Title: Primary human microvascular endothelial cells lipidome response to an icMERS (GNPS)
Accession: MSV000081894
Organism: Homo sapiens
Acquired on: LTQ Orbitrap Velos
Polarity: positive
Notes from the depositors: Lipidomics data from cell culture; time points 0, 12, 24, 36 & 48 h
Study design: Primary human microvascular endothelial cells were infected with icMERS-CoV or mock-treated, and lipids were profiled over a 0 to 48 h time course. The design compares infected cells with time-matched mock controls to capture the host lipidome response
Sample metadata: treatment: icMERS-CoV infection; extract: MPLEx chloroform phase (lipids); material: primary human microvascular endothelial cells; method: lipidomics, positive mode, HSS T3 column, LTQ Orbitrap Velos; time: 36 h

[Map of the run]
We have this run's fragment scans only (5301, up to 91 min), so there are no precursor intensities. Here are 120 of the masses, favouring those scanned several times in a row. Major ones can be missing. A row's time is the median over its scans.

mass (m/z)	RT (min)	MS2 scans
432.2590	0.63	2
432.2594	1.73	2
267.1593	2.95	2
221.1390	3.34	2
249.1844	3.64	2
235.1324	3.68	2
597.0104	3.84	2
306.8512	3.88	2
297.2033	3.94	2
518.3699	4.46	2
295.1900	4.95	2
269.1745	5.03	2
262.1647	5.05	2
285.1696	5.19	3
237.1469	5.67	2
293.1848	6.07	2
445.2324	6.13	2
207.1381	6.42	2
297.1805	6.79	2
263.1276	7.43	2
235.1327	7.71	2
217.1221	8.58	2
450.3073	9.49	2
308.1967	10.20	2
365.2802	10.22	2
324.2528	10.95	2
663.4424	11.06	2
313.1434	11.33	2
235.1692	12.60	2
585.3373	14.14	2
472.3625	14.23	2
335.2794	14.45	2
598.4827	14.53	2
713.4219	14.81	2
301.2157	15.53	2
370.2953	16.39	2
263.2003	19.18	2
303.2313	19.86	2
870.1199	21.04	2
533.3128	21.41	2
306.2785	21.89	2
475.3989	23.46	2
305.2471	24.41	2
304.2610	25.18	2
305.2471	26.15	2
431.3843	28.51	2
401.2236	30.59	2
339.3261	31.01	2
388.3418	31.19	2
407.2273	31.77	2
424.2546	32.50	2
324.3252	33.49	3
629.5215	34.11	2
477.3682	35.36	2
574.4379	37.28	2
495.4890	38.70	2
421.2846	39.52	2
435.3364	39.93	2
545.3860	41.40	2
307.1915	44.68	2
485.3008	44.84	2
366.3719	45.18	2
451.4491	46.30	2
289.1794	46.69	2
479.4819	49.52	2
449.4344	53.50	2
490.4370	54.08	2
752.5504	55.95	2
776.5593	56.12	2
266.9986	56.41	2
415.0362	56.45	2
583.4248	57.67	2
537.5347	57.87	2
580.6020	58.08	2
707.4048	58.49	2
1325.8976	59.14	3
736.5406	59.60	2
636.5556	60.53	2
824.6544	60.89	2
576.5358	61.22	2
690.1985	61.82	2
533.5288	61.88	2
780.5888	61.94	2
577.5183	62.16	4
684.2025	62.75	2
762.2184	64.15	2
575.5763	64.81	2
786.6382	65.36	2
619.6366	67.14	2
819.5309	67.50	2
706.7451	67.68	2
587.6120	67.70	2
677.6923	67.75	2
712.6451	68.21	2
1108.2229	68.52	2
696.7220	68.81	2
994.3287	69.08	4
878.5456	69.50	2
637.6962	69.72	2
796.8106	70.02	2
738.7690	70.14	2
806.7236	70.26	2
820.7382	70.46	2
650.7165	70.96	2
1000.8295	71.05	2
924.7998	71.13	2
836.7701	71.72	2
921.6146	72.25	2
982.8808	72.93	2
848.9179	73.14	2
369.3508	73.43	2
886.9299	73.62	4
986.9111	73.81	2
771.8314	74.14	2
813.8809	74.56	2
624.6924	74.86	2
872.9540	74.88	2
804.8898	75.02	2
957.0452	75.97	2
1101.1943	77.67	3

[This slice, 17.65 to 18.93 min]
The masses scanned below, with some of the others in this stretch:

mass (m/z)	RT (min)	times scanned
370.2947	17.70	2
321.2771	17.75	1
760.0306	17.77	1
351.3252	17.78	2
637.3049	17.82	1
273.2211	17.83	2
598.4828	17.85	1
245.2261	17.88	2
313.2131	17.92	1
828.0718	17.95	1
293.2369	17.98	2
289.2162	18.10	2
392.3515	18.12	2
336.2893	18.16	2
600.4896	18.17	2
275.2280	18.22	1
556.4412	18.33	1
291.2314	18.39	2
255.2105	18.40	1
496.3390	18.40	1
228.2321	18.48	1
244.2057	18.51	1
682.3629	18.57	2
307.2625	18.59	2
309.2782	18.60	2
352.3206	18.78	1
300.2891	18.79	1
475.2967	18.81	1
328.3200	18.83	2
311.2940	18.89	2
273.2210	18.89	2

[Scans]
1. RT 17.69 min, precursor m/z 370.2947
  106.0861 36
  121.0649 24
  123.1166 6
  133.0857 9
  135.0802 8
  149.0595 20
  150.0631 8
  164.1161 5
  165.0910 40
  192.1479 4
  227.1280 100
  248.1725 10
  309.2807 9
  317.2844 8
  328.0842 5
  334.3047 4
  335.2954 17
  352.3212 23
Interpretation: The ion is C21H40NO4+. Estimated probability 0.97.
Peaks:
227.1280 C12H19O4+
165.0910 C10H13O2+
149.0595 C9H9O2+
135.0802 C9H11O+
123.1166 C9H15+
121.0649 C8H9O+

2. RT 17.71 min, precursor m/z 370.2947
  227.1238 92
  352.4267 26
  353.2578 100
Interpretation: Ion formula probably C21H40NO4+. Much of the strong signal is not assigned to this ion.

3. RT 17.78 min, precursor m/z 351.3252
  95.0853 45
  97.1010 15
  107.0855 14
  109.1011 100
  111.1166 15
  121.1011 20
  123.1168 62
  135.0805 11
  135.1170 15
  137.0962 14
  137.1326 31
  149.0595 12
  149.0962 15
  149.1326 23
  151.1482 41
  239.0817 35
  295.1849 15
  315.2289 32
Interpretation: Ion C23H43O2+, likely [M+H]+ of C23H42O2; structure open. Estimated probability 0.80.
Peaks:
151.1482 C11H19+
149.1326 C11H17+
149.0962 C10H13O+
137.1326 C10H17+
137.0962 C9H13O+
135.1170 C10H15+
135.0805 C9H11O+
123.1168 C9H15+
121.1011 C9H13+
111.1166 C8H15+
109.1011 C8H13+
107.0855 C8H11+
97.1010 C7H13+
95.0853 C7H11+

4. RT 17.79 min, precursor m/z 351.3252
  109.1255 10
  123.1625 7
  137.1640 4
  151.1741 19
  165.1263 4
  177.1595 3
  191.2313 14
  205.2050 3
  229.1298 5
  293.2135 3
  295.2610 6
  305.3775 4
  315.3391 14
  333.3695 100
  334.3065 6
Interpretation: Ion formula probably C23H43O2+. A better scan would help confirm this. Much of the strong signal is not assigned to this ion.

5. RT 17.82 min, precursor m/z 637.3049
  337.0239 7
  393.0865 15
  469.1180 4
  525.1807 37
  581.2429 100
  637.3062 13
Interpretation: Ranked ion formulas (unconfirmed): C29H49O15+ 0.73. The first would be C29H48O15 as [M+H]+. If C29H49O15+: fragment formulas: 581.2429 C25H41O15+, 525.1807 C21H33O15+, 469.1180 C17H25O15+, 393.0865 C11H21O15+. Neutral losses: C4H8 to 581.2429.

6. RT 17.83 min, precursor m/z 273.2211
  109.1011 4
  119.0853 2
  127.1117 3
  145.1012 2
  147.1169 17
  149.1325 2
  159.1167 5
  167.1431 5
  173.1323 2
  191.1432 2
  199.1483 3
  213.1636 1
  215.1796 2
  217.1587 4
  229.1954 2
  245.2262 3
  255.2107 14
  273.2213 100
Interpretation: The ion is C19H29O+. Estimated probability 1.00.
Peaks:
273.2213 C19H29O+ precursor
255.2107 C19H27+ (H2O lost)
245.2262 C18H29+ (CO lost)
229.1954 C17H25+ (C2H4O lost)
217.1587 C15H21O+ (C4H8 lost)
215.1796 C16H23+ (C3H6O lost)
213.1636 C16H21+ (C3H8O lost)
199.1483 C15H19+ (C4H10O lost)
191.1432 C13H19O+ (C6H10 lost)
173.1323 C13H17+
167.1431 C11H19O+
159.1167 C12H15+
149.1325 C11H17+
147.1169 C11H15+
145.1012 C11H13+
127.1117 C8H15O+
119.0853 C9H11+
109.1011 C8H13+

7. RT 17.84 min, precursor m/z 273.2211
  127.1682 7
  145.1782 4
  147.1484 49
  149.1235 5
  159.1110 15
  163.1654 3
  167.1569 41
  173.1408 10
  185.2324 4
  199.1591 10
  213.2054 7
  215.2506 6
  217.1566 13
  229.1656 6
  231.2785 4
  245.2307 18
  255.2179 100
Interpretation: The ion is C19H29O+. A better scan would help confirm this. Much of the strong signal is not assigned to this ion.

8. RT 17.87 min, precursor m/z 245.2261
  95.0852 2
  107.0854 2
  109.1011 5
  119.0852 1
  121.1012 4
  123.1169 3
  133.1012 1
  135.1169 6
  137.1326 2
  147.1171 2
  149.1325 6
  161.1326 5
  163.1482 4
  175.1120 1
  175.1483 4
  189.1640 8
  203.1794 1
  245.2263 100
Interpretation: The ion is C18H29+. Estimated probability 0.99.
Peaks:
245.2263 C18H29+ precursor
203.1794 C15H23+ (C3H6 lost)
189.1640 C14H21+ (C4H8 lost)
175.1483 C13H19+ (C5H10 lost)
163.1482 C12H19+ (C6H10 lost)
161.1326 C12H17+ (C6H12 lost)
149.1325 C11H17+ (C7H12 lost)
147.1171 C11H15+ (C7H14 lost)
137.1326 C10H17+
135.1169 C10H15+
133.1012 C10H13+
123.1169 C9H15+
121.1012 C9H13+
119.0852 C9H11+
109.1011 C8H13+
107.0854 C8H11+
95.0852 C7H11+

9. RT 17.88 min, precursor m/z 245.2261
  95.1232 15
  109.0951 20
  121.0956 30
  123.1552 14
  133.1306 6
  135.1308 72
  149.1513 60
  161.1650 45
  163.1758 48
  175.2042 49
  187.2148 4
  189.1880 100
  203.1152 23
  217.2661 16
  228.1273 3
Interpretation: The ion is C18H29+. A better scan would help confirm this. Much of the strong signal is not assigned to this ion.

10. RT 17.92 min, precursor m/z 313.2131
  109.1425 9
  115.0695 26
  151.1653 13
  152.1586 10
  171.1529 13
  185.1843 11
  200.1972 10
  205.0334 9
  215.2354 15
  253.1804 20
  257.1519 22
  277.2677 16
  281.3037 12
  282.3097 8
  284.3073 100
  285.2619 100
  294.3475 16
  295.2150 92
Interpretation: Ion formula probably C19H30NaO2+. This ion alone may not settle the call. Much of the strong signal is not assigned to this ion.

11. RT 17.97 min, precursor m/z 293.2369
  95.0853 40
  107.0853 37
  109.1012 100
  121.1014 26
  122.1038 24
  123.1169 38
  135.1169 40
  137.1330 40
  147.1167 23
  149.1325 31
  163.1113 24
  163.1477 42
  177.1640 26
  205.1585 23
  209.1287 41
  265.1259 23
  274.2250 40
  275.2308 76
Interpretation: Unassigned.

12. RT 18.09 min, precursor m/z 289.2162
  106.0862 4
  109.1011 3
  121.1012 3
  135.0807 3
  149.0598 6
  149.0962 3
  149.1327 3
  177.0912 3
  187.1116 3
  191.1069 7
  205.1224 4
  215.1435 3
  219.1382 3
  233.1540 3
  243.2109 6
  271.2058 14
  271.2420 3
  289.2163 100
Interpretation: The ion is C19H29O2+. Estimated probability 0.99.
Peaks:
289.2163 C19H29O2+ precursor
271.2058 C19H27O+ (H2O lost)
243.2109 C18H27+ (CH2O2 lost)
233.1540 C15H21O2+ (C4H8 lost)
219.1382 C14H19O2+ (C5H10 lost)
215.1435 C15H19O+ (C4H10O lost)
205.1224 C13H17O2+ (C6H12 lost)
191.1069 C12H15O2+ (C7H14 lost)
187.1116 C13H15O+
177.0912 C11H13O2+
149.1327 C11H17+
149.0962 C10H13O+
149.0598 C9H9O2+
135.0807 C9H11O+
121.1012 C9H13+
109.1011 C8H13+

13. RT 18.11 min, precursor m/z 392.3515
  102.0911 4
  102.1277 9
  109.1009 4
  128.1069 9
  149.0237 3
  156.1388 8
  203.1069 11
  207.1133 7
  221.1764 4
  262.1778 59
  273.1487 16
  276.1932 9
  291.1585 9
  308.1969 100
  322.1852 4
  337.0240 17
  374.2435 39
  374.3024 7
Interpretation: Low-mass fragments fit 156.1388 C9H18NO+, 128.1069 C7H14NO+, 102.1277 C6H16N+.

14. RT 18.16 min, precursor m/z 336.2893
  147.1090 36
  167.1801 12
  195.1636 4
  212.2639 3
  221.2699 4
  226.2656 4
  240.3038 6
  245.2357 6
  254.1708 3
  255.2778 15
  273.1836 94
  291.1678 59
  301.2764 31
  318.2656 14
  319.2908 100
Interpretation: Ion formula probably C21H38NO2+. Much of the strong signal is not assigned to this ion.

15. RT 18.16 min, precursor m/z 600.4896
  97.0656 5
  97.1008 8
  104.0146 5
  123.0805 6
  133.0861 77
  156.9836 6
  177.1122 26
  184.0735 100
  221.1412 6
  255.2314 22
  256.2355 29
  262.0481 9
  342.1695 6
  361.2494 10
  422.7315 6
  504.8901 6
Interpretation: Low-mass fragments fit 133.0861 C6H13O3+, 123.0805 C8H11O+, 97.1008 C7H13+. Possible markers: 133.0861 (polyethylene glycol unit).

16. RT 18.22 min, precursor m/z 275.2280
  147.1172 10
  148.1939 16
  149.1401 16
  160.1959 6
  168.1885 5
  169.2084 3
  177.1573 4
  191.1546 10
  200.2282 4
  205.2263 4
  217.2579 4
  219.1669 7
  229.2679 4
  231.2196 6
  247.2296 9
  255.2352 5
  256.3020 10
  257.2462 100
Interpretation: Unknown.

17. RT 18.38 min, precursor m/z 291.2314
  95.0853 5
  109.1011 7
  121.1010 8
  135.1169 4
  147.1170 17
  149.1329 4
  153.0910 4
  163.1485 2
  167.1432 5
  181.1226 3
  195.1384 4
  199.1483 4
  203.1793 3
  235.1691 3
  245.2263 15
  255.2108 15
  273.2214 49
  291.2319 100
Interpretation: Ion C19H31O2+, likely [M+H]+ of C19H30O2; structure open. Estimated probability 0.98.
Peaks:
291.2319 C19H31O2+ precursor
273.2214 C19H29O+ (H2O lost)
255.2108 C19H27+ (2 H2O lost)
245.2263 C18H29+ (CH2O2 lost)
235.1691 C15H23O2+ (C4H8 lost)
203.1793 C15H23+ (C4H8O2 lost)
195.1384 C12H19O2+ (C7H12 lost)
181.1226 C11H17O2+
167.1432 C11H19O+
163.1485 C12H19+
153.0910 C9H13O2+
149.1329 C11H17+
147.1170 C11H15+
135.1169 C10H15+
121.1010 C9H13+
109.1011 C8H13+
95.0853 C7H11+

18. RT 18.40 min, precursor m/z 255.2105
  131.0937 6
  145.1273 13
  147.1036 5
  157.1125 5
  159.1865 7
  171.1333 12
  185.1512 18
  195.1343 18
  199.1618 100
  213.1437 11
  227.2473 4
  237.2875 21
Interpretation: Ion formula probably C19H27+. Possibly formed in the source. Much of the strong signal is not assigned to this ion.

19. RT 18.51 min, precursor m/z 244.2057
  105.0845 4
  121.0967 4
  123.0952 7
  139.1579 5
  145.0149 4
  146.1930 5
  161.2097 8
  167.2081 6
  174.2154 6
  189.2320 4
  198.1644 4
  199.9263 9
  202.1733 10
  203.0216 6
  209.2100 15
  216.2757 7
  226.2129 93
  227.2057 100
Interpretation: Ion formula probably C17H26N+. Much of the strong signal is not assigned to this ion.

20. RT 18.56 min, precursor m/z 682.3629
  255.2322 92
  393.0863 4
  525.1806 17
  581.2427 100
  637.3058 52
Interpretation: Ranked ion formulas (unconfirmed): C31H56NO15+ 0.84. If C31H56NO15+: fragments: 637.3058 C29H49O15+, 581.2427 C25H41O15+, 525.1806 C21H33O15+, 255.2322 C16H31O2+. Neutral losses: C2H7N to 637.3058.

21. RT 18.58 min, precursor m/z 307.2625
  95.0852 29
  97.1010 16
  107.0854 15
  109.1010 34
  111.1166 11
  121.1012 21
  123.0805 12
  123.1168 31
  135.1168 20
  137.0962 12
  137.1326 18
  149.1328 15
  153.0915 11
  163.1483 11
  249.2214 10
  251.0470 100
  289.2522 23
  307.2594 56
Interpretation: Neutral losses: H2O to 289.2522. Low-mass fragments fit 163.1483 C12H19+, 153.0915 C9H13O2+, 149.1328 C11H17+, 137.1326 C10H17+, 137.0962 C9H13O+, 135.1168 C10H15+, 123.1168 C9H15+, 123.0805 C8H11O+, 121.1012 C9H13+, 111.1166 C8H15+, 109.1010 C8H13+, 107.0854 C8H11+, 97.1010 C7H13+, 95.0852 C7H11+.

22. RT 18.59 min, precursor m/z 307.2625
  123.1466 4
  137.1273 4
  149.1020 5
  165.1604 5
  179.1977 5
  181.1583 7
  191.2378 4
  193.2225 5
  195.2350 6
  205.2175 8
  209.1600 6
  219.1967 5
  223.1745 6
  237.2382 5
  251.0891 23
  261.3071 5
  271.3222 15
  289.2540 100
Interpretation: Ion C20H35O2+, likely [M+H]+ of C20H34O2; structure open. Estimated probability 0.82.
Peaks:
289.2540 C20H33O+ (H2O lost)
181.1583 C12H21O+

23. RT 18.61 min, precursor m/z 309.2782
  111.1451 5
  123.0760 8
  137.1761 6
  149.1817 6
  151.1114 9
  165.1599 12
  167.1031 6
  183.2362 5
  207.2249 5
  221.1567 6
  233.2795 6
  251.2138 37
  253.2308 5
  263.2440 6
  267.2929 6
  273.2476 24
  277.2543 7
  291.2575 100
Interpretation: Ion formula probably C20H37O2+. Much of the strong signal is not assigned to this ion.

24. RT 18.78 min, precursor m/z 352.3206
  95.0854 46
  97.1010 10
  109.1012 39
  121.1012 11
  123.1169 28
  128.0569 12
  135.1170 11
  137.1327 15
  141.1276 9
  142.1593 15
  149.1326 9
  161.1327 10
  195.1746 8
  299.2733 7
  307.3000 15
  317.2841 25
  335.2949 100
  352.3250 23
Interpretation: The ion is C22H42NO2+. Estimated probability 0.99.
Peaks:
352.3250 C22H42NO2+ precursor
335.2949 C22H39O2+ (NH3 lost)
317.2841 C22H37O+ (H2O + NH3 lost)
307.3000 C21H39O+ (CH3NO lost)
299.2733 C22H35+ (2 H2O + NH3 lost)
195.1746 C13H23O+
161.1327 C12H17+
149.1326 C11H17+
142.1593 C9H20N+
141.1276 C9H17O+
137.1327 C10H17+
135.1170 C10H15+
123.1169 C9H15+
121.1012 C9H13+
109.1012 C8H13+
97.1010 C7H13+
95.0854 C7H11+

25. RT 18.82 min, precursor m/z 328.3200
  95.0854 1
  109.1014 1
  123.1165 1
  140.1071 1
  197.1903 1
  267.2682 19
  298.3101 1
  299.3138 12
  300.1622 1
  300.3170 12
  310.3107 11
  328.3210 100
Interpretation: The ion is C20H42NO2+. Estimated probability 1.00.
Peaks:
328.3210 C20H42NO2+ precursor
310.3107 C20H40NO+ (H2O lost)
298.3101 C19H40NO+ (CH2O lost)
267.2682 C18H35O+ (C2H7NO lost)
109.1014 C8H13+
95.0854 C7H11+

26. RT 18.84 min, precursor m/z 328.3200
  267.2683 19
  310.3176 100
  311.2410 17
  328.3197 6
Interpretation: Ion formula probably C20H42NO2+. Much of the strong signal is not assigned to this ion.

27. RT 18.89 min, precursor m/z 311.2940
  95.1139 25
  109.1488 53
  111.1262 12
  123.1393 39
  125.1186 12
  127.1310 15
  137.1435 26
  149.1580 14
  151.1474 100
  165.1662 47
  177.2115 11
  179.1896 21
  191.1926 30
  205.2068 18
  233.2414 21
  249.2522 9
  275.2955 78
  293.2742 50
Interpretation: Ion formula probably C20H39O2+. Much of the strong signal is not assigned to this ion.

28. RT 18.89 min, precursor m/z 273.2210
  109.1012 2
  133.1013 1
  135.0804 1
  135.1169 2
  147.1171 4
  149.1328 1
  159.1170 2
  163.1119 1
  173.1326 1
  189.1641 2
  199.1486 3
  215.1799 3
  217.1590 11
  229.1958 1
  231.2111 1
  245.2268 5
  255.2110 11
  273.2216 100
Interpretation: The ion is C19H29O+. Estimated probability 1.00.
Peaks:
273.2216 C19H29O+ precursor
255.2110 C19H27+ (H2O lost)
245.2268 C18H29+ (CO lost)
231.2111 C17H27+ (C2H2O lost)
229.1958 C17H25+ (C2H4O lost)
217.1590 C15H21O+ (C4H8 lost)
215.1799 C16H23+ (C3H6O lost)
199.1486 C15H19+ (C4H10O lost)
189.1641 C14H21+ (C5H8O lost)
173.1326 C13H17+
163.1119 C11H15O+
159.1170 C12H15+
149.1328 C11H17+
147.1171 C11H15+
135.1169 C10H15+
135.0804 C9H11O+
133.1013 C10H13+
109.1012 C8H13+

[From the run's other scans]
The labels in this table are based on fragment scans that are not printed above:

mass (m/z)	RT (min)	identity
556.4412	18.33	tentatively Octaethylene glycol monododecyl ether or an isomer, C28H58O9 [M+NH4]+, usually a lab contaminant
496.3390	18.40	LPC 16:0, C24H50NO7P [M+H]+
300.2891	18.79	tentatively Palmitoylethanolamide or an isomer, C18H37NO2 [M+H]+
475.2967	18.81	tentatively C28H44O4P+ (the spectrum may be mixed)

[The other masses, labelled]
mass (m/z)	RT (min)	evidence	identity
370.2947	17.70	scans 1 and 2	C21H40NO4+
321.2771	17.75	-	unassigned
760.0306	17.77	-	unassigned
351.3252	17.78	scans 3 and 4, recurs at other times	probably C23H42O2 [M+H]+ (perhaps background, or a peak's tail)
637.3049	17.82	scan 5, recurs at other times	unassigned (perhaps background, or a peak's tail)
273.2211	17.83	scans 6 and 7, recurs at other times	C19H29O+ (perhaps background, or a peak's tail)
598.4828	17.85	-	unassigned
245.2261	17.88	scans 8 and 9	C18H29+
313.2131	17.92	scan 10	tentatively C19H30NaO2+ (the spectrum may be mixed)
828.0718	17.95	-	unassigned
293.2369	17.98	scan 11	unassigned
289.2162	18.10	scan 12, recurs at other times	C19H29O2+ (perhaps background, or a peak's tail)
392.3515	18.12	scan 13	unassigned
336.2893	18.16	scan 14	tentatively C21H38NO2+ (the spectrum may be mixed)
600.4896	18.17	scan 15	unassigned
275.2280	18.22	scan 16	unassigned
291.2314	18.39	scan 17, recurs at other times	probably C19H30O2 [M+H]+ (perhaps background, or a peak's tail)
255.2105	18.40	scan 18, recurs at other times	tentatively C19H27+ (the spectrum may be mixed) (perhaps background, or a peak's tail)
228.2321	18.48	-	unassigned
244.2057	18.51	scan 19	tentatively C17H26N+ (the spectrum may be mixed)
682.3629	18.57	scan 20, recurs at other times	unassigned (perhaps background, or a peak's tail)
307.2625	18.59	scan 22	probably C20H34O2 [M+H]+
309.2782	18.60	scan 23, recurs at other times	tentatively C20H37O2+ (the spectrum may be mixed) (perhaps background, or a peak's tail)
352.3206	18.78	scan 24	C22H42NO2+
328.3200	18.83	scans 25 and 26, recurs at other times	C20H42NO2+ (perhaps background, or a peak's tail)
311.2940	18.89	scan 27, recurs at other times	tentatively C20H39O2+ (the spectrum may be mixed) (perhaps background, or a peak's tail)
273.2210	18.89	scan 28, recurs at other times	C19H29O+ (perhaps background, or a peak's tail)